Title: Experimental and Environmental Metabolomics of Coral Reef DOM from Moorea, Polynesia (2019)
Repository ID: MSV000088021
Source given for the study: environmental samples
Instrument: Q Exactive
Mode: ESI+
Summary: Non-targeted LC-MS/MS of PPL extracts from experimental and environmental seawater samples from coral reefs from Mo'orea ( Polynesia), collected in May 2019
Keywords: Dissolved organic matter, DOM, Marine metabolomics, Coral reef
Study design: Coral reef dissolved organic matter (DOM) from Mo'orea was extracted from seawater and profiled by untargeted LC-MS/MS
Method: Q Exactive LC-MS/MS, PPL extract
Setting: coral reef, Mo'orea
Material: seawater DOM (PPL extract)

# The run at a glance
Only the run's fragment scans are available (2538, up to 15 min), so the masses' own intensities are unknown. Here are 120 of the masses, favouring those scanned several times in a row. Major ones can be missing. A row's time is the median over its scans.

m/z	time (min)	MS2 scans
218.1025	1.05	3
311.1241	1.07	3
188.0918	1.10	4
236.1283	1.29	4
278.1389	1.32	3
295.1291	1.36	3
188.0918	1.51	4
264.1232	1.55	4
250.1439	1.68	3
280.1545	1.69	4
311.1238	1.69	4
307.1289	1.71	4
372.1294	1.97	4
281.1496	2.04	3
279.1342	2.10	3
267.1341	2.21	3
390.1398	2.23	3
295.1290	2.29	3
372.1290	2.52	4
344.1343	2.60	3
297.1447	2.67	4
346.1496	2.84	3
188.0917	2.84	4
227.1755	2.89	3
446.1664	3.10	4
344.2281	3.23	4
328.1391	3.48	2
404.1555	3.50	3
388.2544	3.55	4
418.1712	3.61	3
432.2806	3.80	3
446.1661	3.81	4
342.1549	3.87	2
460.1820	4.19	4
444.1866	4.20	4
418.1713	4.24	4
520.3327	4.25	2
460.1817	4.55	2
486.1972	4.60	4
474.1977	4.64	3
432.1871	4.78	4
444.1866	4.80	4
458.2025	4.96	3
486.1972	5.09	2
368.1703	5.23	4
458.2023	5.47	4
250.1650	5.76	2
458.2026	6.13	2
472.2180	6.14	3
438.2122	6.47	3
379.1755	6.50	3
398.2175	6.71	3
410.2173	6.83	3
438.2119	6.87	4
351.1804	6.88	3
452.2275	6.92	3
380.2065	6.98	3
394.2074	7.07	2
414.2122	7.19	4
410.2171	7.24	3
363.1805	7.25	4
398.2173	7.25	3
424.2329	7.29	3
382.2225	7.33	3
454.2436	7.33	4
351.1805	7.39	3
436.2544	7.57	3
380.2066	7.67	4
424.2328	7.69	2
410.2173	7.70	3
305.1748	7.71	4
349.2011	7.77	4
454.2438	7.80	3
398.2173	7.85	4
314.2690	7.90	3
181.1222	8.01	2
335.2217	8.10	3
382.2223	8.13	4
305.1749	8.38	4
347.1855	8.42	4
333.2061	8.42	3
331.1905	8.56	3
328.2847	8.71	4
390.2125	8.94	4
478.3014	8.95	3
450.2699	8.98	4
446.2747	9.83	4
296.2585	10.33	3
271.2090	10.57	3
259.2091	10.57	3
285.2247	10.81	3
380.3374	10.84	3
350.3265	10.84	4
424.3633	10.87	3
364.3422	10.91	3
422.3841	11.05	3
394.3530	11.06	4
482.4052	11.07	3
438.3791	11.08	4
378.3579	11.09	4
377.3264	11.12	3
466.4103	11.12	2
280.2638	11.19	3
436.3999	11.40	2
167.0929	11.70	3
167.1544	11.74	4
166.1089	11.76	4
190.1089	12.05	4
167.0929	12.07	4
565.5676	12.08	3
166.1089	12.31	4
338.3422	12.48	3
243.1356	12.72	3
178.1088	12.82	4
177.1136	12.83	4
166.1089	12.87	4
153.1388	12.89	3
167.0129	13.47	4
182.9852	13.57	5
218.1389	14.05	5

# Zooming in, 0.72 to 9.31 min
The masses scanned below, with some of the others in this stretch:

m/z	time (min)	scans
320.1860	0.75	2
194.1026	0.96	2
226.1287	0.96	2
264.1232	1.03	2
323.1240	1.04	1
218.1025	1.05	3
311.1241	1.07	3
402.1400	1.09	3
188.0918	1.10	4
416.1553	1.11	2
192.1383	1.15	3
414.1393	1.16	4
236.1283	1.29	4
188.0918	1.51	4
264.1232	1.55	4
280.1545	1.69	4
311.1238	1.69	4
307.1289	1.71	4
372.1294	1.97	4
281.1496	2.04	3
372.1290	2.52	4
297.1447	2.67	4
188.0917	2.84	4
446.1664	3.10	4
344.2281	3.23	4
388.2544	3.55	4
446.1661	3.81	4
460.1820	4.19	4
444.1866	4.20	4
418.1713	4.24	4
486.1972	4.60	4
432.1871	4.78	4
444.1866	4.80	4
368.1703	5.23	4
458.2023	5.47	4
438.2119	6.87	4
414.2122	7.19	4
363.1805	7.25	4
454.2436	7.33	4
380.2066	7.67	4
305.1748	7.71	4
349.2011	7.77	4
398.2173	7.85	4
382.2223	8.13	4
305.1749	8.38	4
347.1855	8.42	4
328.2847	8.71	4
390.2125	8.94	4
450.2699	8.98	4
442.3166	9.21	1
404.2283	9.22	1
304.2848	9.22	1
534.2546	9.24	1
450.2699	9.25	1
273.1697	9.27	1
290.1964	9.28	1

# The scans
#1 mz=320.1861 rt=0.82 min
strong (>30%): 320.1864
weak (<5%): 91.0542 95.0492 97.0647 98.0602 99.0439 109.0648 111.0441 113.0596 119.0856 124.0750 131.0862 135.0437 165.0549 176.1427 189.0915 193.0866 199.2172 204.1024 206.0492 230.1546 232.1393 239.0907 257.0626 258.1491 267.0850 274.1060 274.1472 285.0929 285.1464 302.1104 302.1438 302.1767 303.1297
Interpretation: Composition C18H26NO4+; not identified further.
Peak formulas, by exact mass:
91.0542 C7H7+
95.0492 C6H7O+
97.0647 C6H9O+
98.0602 C5H8NO+
99.0439 C5H7O2+
109.0648 C7H9O+
111.0441 C6H7O2+
113.0596 C6H9O2+
119.0856 C9H11+
124.0750 C7H10NO+ (C11H16O3 lost)
131.0862 C10H11+ (C8H15NO4 lost)
135.0437 C8H7O2+ (C10H19NO2 lost)
165.0549 C9H9O3+ (C9H17NO lost)
176.1427 C12H18N+ (C6H8O4 lost)
189.0915 C12H13O2+ (C6H13NO2 lost)
193.0866 C11H13O3+ (C7H13NO lost)
204.1024 C12H14NO2+ (C6H12O2 lost)
230.1546 C15H20NO+ (C3H6O3 lost)
258.1491 C16H20NO2+ (C2H6O2 lost)
320.1864 precursor

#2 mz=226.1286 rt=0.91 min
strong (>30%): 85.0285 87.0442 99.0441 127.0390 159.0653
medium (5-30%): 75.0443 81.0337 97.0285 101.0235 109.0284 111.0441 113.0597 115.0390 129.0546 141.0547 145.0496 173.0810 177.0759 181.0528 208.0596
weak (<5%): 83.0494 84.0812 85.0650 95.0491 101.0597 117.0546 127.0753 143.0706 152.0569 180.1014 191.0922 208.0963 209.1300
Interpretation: Likely formula C8H16O6 ([M+NH4]+, ion C8H20NO6+).
Peak formulas, by exact mass:
75.0443 C3H7O2+ (C5H13NO4 lost)
81.0337 C5H5O+
85.0285 C4H5O2+
87.0442 C4H7O2+
95.0491 C6H7O+
97.0285 C5H5O2+
99.0441 C5H7O2+
101.0235 C4H5O3+
101.0597 C5H9O2+
109.0284 C6H5O2+
111.0441 C6H7O2+
113.0597 C6H9O2+
115.0390 C5H7O3+
117.0546 C5H9O3+
127.0390 C6H7O3+
127.0753 C7H11O2+
129.0546 C6H9O3+
141.0547 C7H9O3+
145.0496 C6H9O4+
159.0653 C7H11O4+
173.0810 C8H13O4+ (2 H2O + NH3 lost)
177.0759 C7H13O5+
191.0922 C8H15O5+ (H2O + NH3 lost)

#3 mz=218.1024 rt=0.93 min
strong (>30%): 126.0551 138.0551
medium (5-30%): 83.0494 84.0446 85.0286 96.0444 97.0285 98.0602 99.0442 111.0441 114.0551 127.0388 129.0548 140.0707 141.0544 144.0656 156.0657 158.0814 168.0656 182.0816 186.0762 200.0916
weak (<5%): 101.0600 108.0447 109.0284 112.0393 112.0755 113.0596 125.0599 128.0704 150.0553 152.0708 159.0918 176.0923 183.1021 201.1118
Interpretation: Composition C9H16NO5+; not identified further.
Peak formulas, by exact mass:
83.0494 C5H7O+ (C4H9NO4 lost)
84.0446 C4H6NO+ (C5H10O4 lost)
85.0286 C4H5O2+ (C5H11NO3 lost)
96.0444 C5H6NO+ (C4H10O4 lost)
97.0285 C5H5O2+ (C4H11NO3 lost)
98.0602 C5H8NO+ (C4H8O4 lost)
99.0442 C5H7O2+ (C4H9NO3 lost)
108.0447 C6H6NO+
111.0441 C6H7O2+ (C3H9NO3 lost)
114.0551 C5H8NO2+ (C4H8O3 lost)
125.0599 C7H9O2+ (C2H7NO3 lost)
126.0551 C6H8NO2+ (C3H8O3 lost)
127.0388 C6H7O3+ (C3H9NO2 lost)
129.0548 C6H9O3+ (C3H7NO2 lost)
138.0551 C7H8NO2+
140.0707 C7H10NO2+ (C2H6O3 lost)
141.0544 C7H9O3+ (C2H7NO2 lost)
144.0656 C6H10NO3+ (C3H6O2 lost)
150.0553 C8H8NO2+
152.0708 C8H10NO2+
156.0657 C7H10NO3+ (C2H6O2 lost)
158.0814 C7H12NO3+ (C2H4O2 lost)
168.0656 C8H10NO3+
176.0923 C7H14NO4+ (C2H2O lost)
182.0816 C9H12NO3+ (2 H2O lost)
186.0762 C8H12NO4+ (CH4O lost)
200.0916 C9H14NO4+ (H2O lost)

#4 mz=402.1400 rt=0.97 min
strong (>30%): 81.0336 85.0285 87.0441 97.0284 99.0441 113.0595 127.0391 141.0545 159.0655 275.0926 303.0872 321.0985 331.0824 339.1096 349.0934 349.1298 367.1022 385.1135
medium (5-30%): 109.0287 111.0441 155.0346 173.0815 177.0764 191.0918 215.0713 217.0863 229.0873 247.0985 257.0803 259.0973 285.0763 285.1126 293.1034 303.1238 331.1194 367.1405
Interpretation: Likely formula C17H20O10 ([M+NH4]+, ion C17H24NO10+).
Peak formulas, by exact mass:
81.0336 C5H5O+
85.0285 C4H5O2+
87.0441 C4H7O2+
97.0284 C5H5O2+
99.0441 C5H7O2+
109.0287 C6H5O2+
111.0441 C6H7O2+
113.0595 C6H9O2+
127.0391 C6H7O3+
141.0545 C7H9O3+
155.0346 C7H7O4+
159.0655 C7H11O4+
173.0815 C8H13O4+
177.0764 C7H13O5+
191.0918 C8H15O5+
215.0713 C13H11O3+
217.0863 C13H13O3+ (C4H11NO7 lost)
257.0803 C15H13O4+
259.0973 C15H15O4+
275.0926 C15H15O5+
285.0763 C16H13O5+
303.0872 C16H15O6+
331.0824 C17H15O7+
367.1022 C17H19O9+ (H2O + NH3 lost)
385.1135 C17H21O10+ (NH3 lost)

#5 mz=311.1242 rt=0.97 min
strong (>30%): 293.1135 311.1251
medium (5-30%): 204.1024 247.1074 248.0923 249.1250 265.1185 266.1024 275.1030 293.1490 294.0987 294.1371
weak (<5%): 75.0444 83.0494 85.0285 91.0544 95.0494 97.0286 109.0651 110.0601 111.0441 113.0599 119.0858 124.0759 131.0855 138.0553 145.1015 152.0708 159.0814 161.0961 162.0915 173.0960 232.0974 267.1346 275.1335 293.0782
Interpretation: Likely formula C14H18N2O6 ([M+H]+, ion C14H19N2O6+).
Peak formulas, by exact mass:
75.0444 C3H7O2+
83.0494 C5H7O+
85.0285 C4H5O2+
91.0544 C7H7+
95.0494 C6H7O+
97.0286 C5H5O2+
109.0651 C7H9O+
110.0601 C6H8NO+
111.0441 C6H7O2+
113.0599 C6H9O2+ (C8H10N2O4 lost)
119.0858 C9H11+ (C5H8N2O6 lost)
124.0759 C7H10NO+ (C7H9NO5 lost)
131.0855 C10H11+ (C4H8N2O6 lost)
138.0553 C7H8NO2+ (C7H11NO4 lost)
145.1015 C11H13+ (C3H6N2O6 lost)
152.0708 C8H10NO2+ (C6H9NO4 lost)
159.0814 C11H11O+ (C3H8N2O5 lost)
161.0961 C11H13O+ (C3H6N2O5 lost)
162.0915 C10H12NO+ (C4H7NO5 lost)
173.0960 C12H13O+ (C2H6N2O5 lost)
204.1024 C12H14NO2+ (C2H5NO4 lost)
232.0974 C13H14NO3+ (CH5NO3 lost)
247.1074 C13H15N2O3+ (CH2O2 + H2O lost)
248.0923 C13H14NO4+ (CH5NO2 lost)
265.1185 C13H17N2O4+ (CH2O2 lost)
266.1024 C13H16NO5+ (CH3NO lost)
267.1346 C13H19N2O4+ (CO2 lost)
275.1030 C14H15N2O4+ (2 H2O lost)
293.1135 C14H17N2O5+ (H2O lost)
311.1251 precursor

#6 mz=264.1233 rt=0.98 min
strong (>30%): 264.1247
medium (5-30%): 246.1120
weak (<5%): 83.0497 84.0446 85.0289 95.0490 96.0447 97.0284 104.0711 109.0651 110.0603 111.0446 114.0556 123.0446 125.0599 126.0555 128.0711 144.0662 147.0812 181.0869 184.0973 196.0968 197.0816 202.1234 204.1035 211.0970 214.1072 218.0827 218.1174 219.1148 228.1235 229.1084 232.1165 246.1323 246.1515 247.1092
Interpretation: Composition C14H18NO4+; not identified further.
Peak formulas, by exact mass:
83.0497 C5H7O+ (C9H11NO3 lost)
84.0446 C4H6NO+ (C10H12O3 lost)
85.0289 C4H5O2+ (C10H13NO2 lost)
95.0490 C6H7O+ (C8H11NO3 lost)
96.0447 C5H6NO+ (C9H12O3 lost)
97.0284 C5H5O2+ (C9H13NO2 lost)
104.0711 C4H10NO2+ (C10H8O2 lost)
109.0651 C7H9O+ (C7H9NO3 lost)
110.0603 C6H8NO+ (C8H10O3 lost)
111.0446 C6H7O2+ (C8H11NO2 lost)
114.0556 C5H8NO2+ (C9H10O2 lost)
123.0446 C7H7O2+ (C7H11NO2 lost)
125.0599 C7H9O2+ (C7H9NO2 lost)
126.0555 C6H8NO2+ (C8H10O2 lost)
128.0711 C6H10NO2+ (C8H8O2 lost)
144.0662 C6H10NO3+ (C8H8O lost)
147.0812 C10H11O+ (C4H7NO3 lost)
181.0869 C10H13O3+ (C4H5NO lost)
184.0973 C9H14NO3+ (C5H4O lost)
196.0968 C10H14NO3+ (C4H4O lost)
197.0816 C10H13O4+ (C4H5N lost)
202.1234 C13H16NO+ (CH2O3 lost)
211.0970 C11H15O4+ (C3H3N lost)
214.1072 C10H16NO4+ (C4H2 lost)
218.1174 C13H16NO2+ (CH2O2 lost)
246.1120 C14H16NO3+ (H2O lost)
264.1247 precursor

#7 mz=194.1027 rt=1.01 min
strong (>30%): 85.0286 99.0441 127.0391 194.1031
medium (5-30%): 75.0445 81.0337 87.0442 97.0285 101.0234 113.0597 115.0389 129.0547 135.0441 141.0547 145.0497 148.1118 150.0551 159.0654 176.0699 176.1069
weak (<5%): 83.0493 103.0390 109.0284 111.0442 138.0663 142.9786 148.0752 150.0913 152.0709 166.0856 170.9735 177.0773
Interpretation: Likely formula C7H12O5 ([M+NH4]+, ion C7H16NO5+).
Peak formulas, by exact mass:
75.0445 C3H7O2+ (C4H9NO3 lost)
81.0337 C5H5O+
83.0493 C5H7O+
85.0286 C4H5O2+
87.0442 C4H7O2+ (C3H9NO3 lost)
97.0285 C5H5O2+
99.0441 C5H7O2+
101.0234 C4H5O3+
113.0597 C6H9O2+
115.0389 C5H7O3+
127.0391 C6H7O3+
129.0547 C6H9O3+
141.0547 C7H9O3+ (2 H2O + NH3 lost)
145.0497 C6H9O4+
159.0654 C7H11O4+ (H2O + NH3 lost)
194.1031 precursor

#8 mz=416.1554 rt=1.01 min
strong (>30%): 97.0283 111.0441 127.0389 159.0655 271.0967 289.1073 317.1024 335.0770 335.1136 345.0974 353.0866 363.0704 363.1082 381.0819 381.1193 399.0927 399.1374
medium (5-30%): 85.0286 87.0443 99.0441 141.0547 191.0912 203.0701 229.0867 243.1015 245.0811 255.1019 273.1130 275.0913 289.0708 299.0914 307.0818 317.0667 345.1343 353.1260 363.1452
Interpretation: Likely formula C18H22O10 ([M+NH4]+, ion C18H26NO10+).
Peak formulas, by exact mass:
85.0286 C4H5O2+
87.0443 C4H7O2+
97.0283 C5H5O2+
99.0441 C5H7O2+
111.0441 C6H7O2+
127.0389 C6H7O3+
141.0547 C7H9O3+
159.0655 C7H11O4+
191.0912 C8H15O5+
203.0701 C12H11O3+
243.1015 C15H15O3+
255.1019 C16H15O3+
271.0967 C16H15O4+
273.1130 C16H17O4+
275.0913 C15H15O5+
289.0708 C15H13O6+
289.1073 C16H17O5+
299.0914 C17H15O5+
307.0818 C15H15O7+
317.0667 C16H13O7+
317.1024 C17H17O6+
335.0770 C16H15O8+
335.1136 C17H19O7+
345.0974 C18H17O7+
353.0866 C16H17O9+
363.1082 C18H19O8+ (2 H2O + NH3 lost)
381.1193 C18H21O9+ (H2O + NH3 lost)

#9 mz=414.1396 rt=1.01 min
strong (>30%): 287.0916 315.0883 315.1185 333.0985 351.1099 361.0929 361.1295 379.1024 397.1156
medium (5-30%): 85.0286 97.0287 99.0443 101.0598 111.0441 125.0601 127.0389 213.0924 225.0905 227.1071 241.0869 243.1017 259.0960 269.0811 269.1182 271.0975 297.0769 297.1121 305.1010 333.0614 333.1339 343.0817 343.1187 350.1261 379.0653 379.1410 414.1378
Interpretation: Likely formula C18H20O10 ([M+NH4]+, ion C18H24NO10+).
Peak formulas, by exact mass:
85.0286 C4H5O2+
97.0287 C5H5O2+
99.0443 C5H7O2+
101.0598 C5H9O2+
111.0441 C6H7O2+
125.0601 C7H9O2+
127.0389 C6H7O3+
225.0905 C15H13O2+
227.1071 C15H15O2+ (C3H9NO8 lost)
241.0869 C15H13O3+
243.1017 C15H15O3+ (C3H9NO7 lost)
259.0960 C15H15O4+ (C3H9NO6 lost)
269.0811 C16H13O4+
269.1182 C17H17O3+
271.0975 C16H15O4+
287.0916 C16H15O5+
297.0769 C17H13O5+
333.0614 C16H13O8+
343.0817 C18H15O7+
361.0929 C18H17O8+ (2 H2O + NH3 lost)
379.1024 C18H19O9+ (H2O + NH3 lost)
414.1378 precursor

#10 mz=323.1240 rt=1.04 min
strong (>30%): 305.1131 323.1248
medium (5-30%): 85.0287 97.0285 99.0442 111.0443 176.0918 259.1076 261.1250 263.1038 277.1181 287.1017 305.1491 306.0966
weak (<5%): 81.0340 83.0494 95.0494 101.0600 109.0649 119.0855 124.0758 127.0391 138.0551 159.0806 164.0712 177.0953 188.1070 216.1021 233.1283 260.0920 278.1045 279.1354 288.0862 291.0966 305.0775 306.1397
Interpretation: Composition C15H19N2O6+; not identified further.
Peak formulas, by exact mass:
81.0340 C5H5O+
83.0494 C5H7O+
85.0287 C4H5O2+
95.0494 C6H7O+
97.0285 C5H5O2+
99.0442 C5H7O2+
101.0600 C5H9O2+
109.0649 C7H9O+
111.0443 C6H7O2+
119.0855 C9H11+
124.0758 C7H10NO+ (C8H9NO5 lost)
127.0391 C6H7O3+ (C9H12N2O3 lost)
138.0551 C7H8NO2+ (C8H11NO4 lost)
159.0806 C11H11O+ (C4H8N2O5 lost)
164.0712 C9H10NO2+ (C6H9NO4 lost)
176.0918 C7H14NO4+ (C8H5NO2 lost)
188.1070 C12H14NO+ (C3H5NO5 lost)
216.1021 C13H14NO2+ (C2H5NO4 lost)
233.1283 C13H17N2O2+ (C2H2O4 lost)
259.1076 C14H15N2O3+ (CH2O2 + H2O lost)
260.0920 C14H14NO4+ (CH5NO2 lost)
263.1038 C13H15N2O4+ (C2H4O2 lost)
277.1181 C14H17N2O4+ (CH2O2 lost)
288.0862 C15H14NO5+ (H2O + NH3 lost)
305.1131 C15H17N2O5+ (H2O lost)
306.0966 C15H16NO6+ (NH3 lost)
323.1248 precursor

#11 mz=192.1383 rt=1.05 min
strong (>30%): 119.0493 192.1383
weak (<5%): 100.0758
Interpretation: Composition C12H18NO+; not identified further.
Peak formulas, by exact mass:
100.0758 C5H10NO+ (C7H8 lost)
119.0493 C8H7O+ (C4H11N lost)
192.1383 precursor

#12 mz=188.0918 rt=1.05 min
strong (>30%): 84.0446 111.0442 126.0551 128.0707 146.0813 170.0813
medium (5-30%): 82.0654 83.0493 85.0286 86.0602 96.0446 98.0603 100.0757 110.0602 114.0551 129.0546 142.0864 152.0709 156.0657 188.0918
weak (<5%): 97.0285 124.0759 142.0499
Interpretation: Composition C8H14NO4+; not identified further. May be an in-source fragment.
Peak formulas, by exact mass:
82.0654 C5H8N+ (C3H6O4 lost)
83.0493 C5H7O+ (C3H7NO3 lost)
84.0446 C4H6NO+ (C4H8O3 lost)
85.0286 C4H5O2+ (C4H9NO2 lost)
86.0602 C4H8NO+ (C4H6O3 lost)
96.0446 C5H6NO+ (C3H8O3 lost)
97.0285 C5H5O2+ (C3H9NO2 lost)
98.0603 C5H8NO+ (C3H6O3 lost)
100.0757 C5H10NO+ (C3H4O3 lost)
110.0602 C6H8NO+ (C2H6O3 lost)
111.0442 C6H7O2+ (C2H7NO2 lost)
114.0551 C5H8NO2+ (C3H6O2 lost)
124.0759 C7H10NO+ (CH2O2 + H2O lost)
126.0551 C6H8NO2+ (C2H6O2 lost)
128.0707 C6H10NO2+ (C2H4O2 lost)
129.0546 C6H9O3+ (C2H5NO lost)
142.0499 C6H8NO3+ (C2H6O lost)
142.0864 C7H12NO2+ (CH2O2 lost)
146.0813 C6H12NO3+ (C2H2O lost)
152.0709 C8H10NO2+ (2 H2O lost)
156.0657 C7H10NO3+ (CH4O lost)
170.0813 C8H12NO3+ (H2O lost)
188.0918 precursor

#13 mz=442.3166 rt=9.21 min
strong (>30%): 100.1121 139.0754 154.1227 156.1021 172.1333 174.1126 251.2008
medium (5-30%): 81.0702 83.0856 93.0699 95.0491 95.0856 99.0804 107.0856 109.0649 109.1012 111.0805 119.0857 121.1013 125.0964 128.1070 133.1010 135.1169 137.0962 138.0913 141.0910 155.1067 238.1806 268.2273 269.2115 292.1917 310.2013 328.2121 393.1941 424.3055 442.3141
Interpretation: Composition C24H44NO6+; not identified further.
Peak formulas, by exact mass:
81.0702 C6H9+
83.0856 C6H11+
93.0699 C7H9+
95.0491 C6H7O+
95.0856 C7H11+
99.0804 C6H11O+
100.1121 C6H14N+
107.0856 C8H11+
109.0649 C7H9O+
109.1012 C8H13+
111.0805 C7H11O+
119.0857 C9H11+
121.1013 C9H13+
125.0964 C8H13O+
128.1070 C7H14NO+
133.1010 C10H13+
135.1169 C10H15+
137.0962 C9H13O+
138.0913 C8H12NO+
139.0754 C8H11O2+
141.0910 C8H13O2+
154.1227 C9H16NO+
155.1067 C9H15O2+
156.1021 C8H14NO2+
172.1333 C9H18NO2+
174.1126 C8H16NO3+
238.1806 C14H24NO2+
251.2008 C16H27O2+ (C8H17NO4 lost)
268.2273 C16H30NO2+ (C8H14O4 lost)
269.2115 C16H29O3+ (C8H15NO3 lost)
310.2013 C17H28NO4+ (C7H16O2 lost)
328.2121 C17H30NO5+ (C7H14O lost)
424.3055 C24H42NO5+ (H2O lost)
442.3141 precursor

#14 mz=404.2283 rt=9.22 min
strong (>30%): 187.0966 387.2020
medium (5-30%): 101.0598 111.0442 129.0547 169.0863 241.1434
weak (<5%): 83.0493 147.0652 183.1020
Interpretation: Likely formula C19H30O8 ([M+NH4]+, ion C19H34NO8+).
Peak formulas, by exact mass:
83.0493 C5H7O+
101.0598 C5H9O2+
111.0442 C6H7O2+
129.0547 C6H9O3+
169.0863 C9H13O3+
187.0966 C9H15O4+
241.1434 C13H21O4+ (C6H13NO4 lost)
387.2020 C19H31O8+ (NH3 lost)

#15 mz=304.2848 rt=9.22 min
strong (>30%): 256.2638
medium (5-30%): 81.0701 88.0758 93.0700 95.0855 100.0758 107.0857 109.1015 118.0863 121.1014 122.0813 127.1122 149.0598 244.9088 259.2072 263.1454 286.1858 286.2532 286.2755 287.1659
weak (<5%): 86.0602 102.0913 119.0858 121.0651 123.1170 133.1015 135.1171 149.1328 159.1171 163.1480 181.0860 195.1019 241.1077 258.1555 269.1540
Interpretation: Composition C17H38NO3+; not identified further.
Peak formulas, by exact mass:
81.0701 C6H9+
88.0758 C4H10NO+
93.0700 C7H9+
95.0855 C7H11+
100.0758 C5H10NO+
107.0857 C8H11+
109.1015 C8H13+
118.0863 C5H12NO2+ (C12H26O lost)
121.1014 C9H13+
122.0813 C4H12NO3+ (C13H26 lost)
123.1170 C9H15+
127.1122 C8H15O+
135.1171 C10H15+
256.2638 C16H34NO+ (CH4O2 lost)

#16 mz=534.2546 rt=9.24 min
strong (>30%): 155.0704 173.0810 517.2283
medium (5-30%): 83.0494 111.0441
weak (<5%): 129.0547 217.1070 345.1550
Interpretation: Likely formula C24H36O12 ([M+NH4]+, ion C24H40NO12+).
Peak formulas, by exact mass:
83.0494 C5H7O+
111.0441 C6H7O2+
155.0704 C8H11O3+
173.0810 C8H13O4+
517.2283 C24H37O12+ (NH3 lost)
Chance of each structure for C24H36O12 [M+NH4]+:
22% O=C1CCCCC(=O)OCCOC(=O)CCCCC(=O)OCCOC(=O)CCCCC(=O)OCCO1 (in silico)
78% not listed

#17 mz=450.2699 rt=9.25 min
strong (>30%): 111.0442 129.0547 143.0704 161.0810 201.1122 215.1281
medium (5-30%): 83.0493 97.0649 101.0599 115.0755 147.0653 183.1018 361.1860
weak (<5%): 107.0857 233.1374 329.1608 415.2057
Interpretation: Likely formula C21H36O9 ([M+NH4]+, ion C21H40NO9+).
Peak formulas, by exact mass:
83.0493 C5H7O+
97.0649 C6H9O+
101.0599 C5H9O2+
111.0442 C6H7O2+
115.0755 C6H11O2+
129.0547 C6H9O3+
143.0704 C7H11O3+
147.0653 C6H11O4+
161.0810 C7H13O4+
183.1018 C10H15O3+
201.1122 C10H17O4+
215.1281 C11H19O4+
361.1860 C17H29O8+ (C4H11NO lost)

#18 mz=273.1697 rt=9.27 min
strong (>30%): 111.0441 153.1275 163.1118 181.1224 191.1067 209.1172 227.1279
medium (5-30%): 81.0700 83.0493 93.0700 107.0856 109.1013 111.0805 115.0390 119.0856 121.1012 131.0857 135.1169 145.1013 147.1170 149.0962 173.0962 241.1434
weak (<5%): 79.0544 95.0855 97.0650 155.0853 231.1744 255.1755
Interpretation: Likely formula C14H24O5 ([M+H]+, ion C14H25O5+).
Peak formulas, by exact mass:
81.0700 C6H9+ (C8H16O5 lost)
83.0493 C5H7O+ (C9H18O4 lost)
93.0700 C7H9+ (C7H16O5 lost)
95.0855 C7H11+ (C7H14O5 lost)
97.0650 C6H9O+ (C8H16O4 lost)
107.0856 C8H11+ (C6H14O5 lost)
109.1013 C8H13+ (C6H12O5 lost)
111.0441 C6H7O2+ (C8H18O3 lost)
111.0805 C7H11O+ (C7H14O4 lost)
115.0390 C5H7O3+ (C9H18O2 lost)
119.0856 C9H11+
121.1012 C9H13+ (C5H12O5 lost)
131.0857 C10H11+
135.1169 C10H15+ (C4H10O5 lost)
145.1013 C11H13+
147.1170 C11H15+
149.0962 C10H13O+
153.1275 C10H17O+ (C4H8O4 lost)
163.1118 C11H15O+
173.0962 C12H13O+
181.1224 C11H17O2+ (C3H8O3 lost)
191.1067 C12H15O2+
209.1172 C12H17O3+
227.1279 C12H19O4+ (C2H6O lost)
241.1434 C13H21O4+ (CH4O lost)

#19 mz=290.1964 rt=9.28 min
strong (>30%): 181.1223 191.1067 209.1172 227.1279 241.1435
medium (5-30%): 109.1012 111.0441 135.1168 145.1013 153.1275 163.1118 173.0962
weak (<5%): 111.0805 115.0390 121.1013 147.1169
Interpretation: Appears at about the same time as scan 18, and together they fit one molecule, C14H24O5, as [M+H]+ there and [M+NH4]+ here. So this ion is probably C14H28NO5+.
Peak formulas, by exact mass:
109.1012 C8H13+ (C6H15NO5 lost)
111.0441 C6H7O2+
111.0805 C7H11O+ (C7H17NO4 lost)
121.1013 C9H13+
135.1168 C10H15+
145.1013 C11H13+
147.1169 C11H15+
153.1275 C10H17O+ (C4H11NO4 lost)
163.1118 C11H15O+
173.0962 C12H13O+
181.1223 C11H17O2+
191.1067 C12H15O2+
209.1172 C12H17O3+
227.1279 C12H19O4+

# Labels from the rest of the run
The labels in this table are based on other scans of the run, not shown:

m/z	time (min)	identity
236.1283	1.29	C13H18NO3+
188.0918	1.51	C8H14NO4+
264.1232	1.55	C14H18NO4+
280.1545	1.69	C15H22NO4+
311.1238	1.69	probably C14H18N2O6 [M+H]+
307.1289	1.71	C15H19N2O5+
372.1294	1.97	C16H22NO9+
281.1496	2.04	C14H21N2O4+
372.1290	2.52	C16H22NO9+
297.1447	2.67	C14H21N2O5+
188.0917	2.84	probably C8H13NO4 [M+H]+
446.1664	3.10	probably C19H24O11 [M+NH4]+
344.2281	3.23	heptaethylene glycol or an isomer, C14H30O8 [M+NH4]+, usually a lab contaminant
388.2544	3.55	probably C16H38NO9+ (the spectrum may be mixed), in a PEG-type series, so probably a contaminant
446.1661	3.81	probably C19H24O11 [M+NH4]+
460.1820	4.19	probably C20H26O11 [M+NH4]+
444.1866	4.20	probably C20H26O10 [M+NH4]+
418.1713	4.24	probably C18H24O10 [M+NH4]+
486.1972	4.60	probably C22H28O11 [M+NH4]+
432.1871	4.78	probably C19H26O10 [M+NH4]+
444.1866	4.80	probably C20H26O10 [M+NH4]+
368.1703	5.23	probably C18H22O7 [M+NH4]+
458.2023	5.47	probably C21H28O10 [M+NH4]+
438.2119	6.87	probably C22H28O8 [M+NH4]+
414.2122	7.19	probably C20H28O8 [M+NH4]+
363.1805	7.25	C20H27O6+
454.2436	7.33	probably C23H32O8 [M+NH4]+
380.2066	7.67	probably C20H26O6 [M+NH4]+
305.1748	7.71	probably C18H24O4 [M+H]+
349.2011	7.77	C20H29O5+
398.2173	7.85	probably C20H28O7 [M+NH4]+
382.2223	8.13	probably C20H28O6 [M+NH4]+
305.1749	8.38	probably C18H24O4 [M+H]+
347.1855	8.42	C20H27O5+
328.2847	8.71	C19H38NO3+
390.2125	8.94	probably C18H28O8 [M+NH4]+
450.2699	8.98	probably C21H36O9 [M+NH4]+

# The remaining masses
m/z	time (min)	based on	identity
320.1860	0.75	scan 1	C18H26NO4+
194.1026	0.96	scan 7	probably C7H12O5 [M+NH4]+
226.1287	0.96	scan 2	probably C8H16O6 [M+NH4]+
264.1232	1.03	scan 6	C14H18NO4+
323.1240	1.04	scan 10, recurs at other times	C15H19N2O6+ (perhaps background, or a peak's tail)
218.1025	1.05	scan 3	C9H16NO5+
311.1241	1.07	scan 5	probably C14H18N2O6 [M+H]+
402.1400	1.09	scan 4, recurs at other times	probably C17H20O10 [M+NH4]+ (perhaps background, or a peak's tail)
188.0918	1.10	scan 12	C8H14NO4+
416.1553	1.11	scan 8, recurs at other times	probably C18H22O10 [M+NH4]+ (perhaps background, or a peak's tail)
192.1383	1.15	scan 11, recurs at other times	C12H18NO+ (perhaps background, or a peak's tail)
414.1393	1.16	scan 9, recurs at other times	probably C18H20O10 [M+NH4]+ (perhaps background, or a peak's tail)
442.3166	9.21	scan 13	C24H44NO6+
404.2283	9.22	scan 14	probably C19H30O8 [M+NH4]+
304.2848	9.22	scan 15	C17H38NO3+
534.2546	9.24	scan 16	probably C24H36O12 [M+NH4]+
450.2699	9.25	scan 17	probably C21H36O9 [M+NH4]+
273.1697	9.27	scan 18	probably C14H24O5 [M+H]+
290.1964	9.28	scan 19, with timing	probably [M+NH4]+ of the molecule that gives 273.1697 (C14H24O5)

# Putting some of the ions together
- At 9.27 min, 2 masses probably come from one molecule, C14H24O5: 273.1697 [M+H]+ and 290.1964 [M+NH4]+.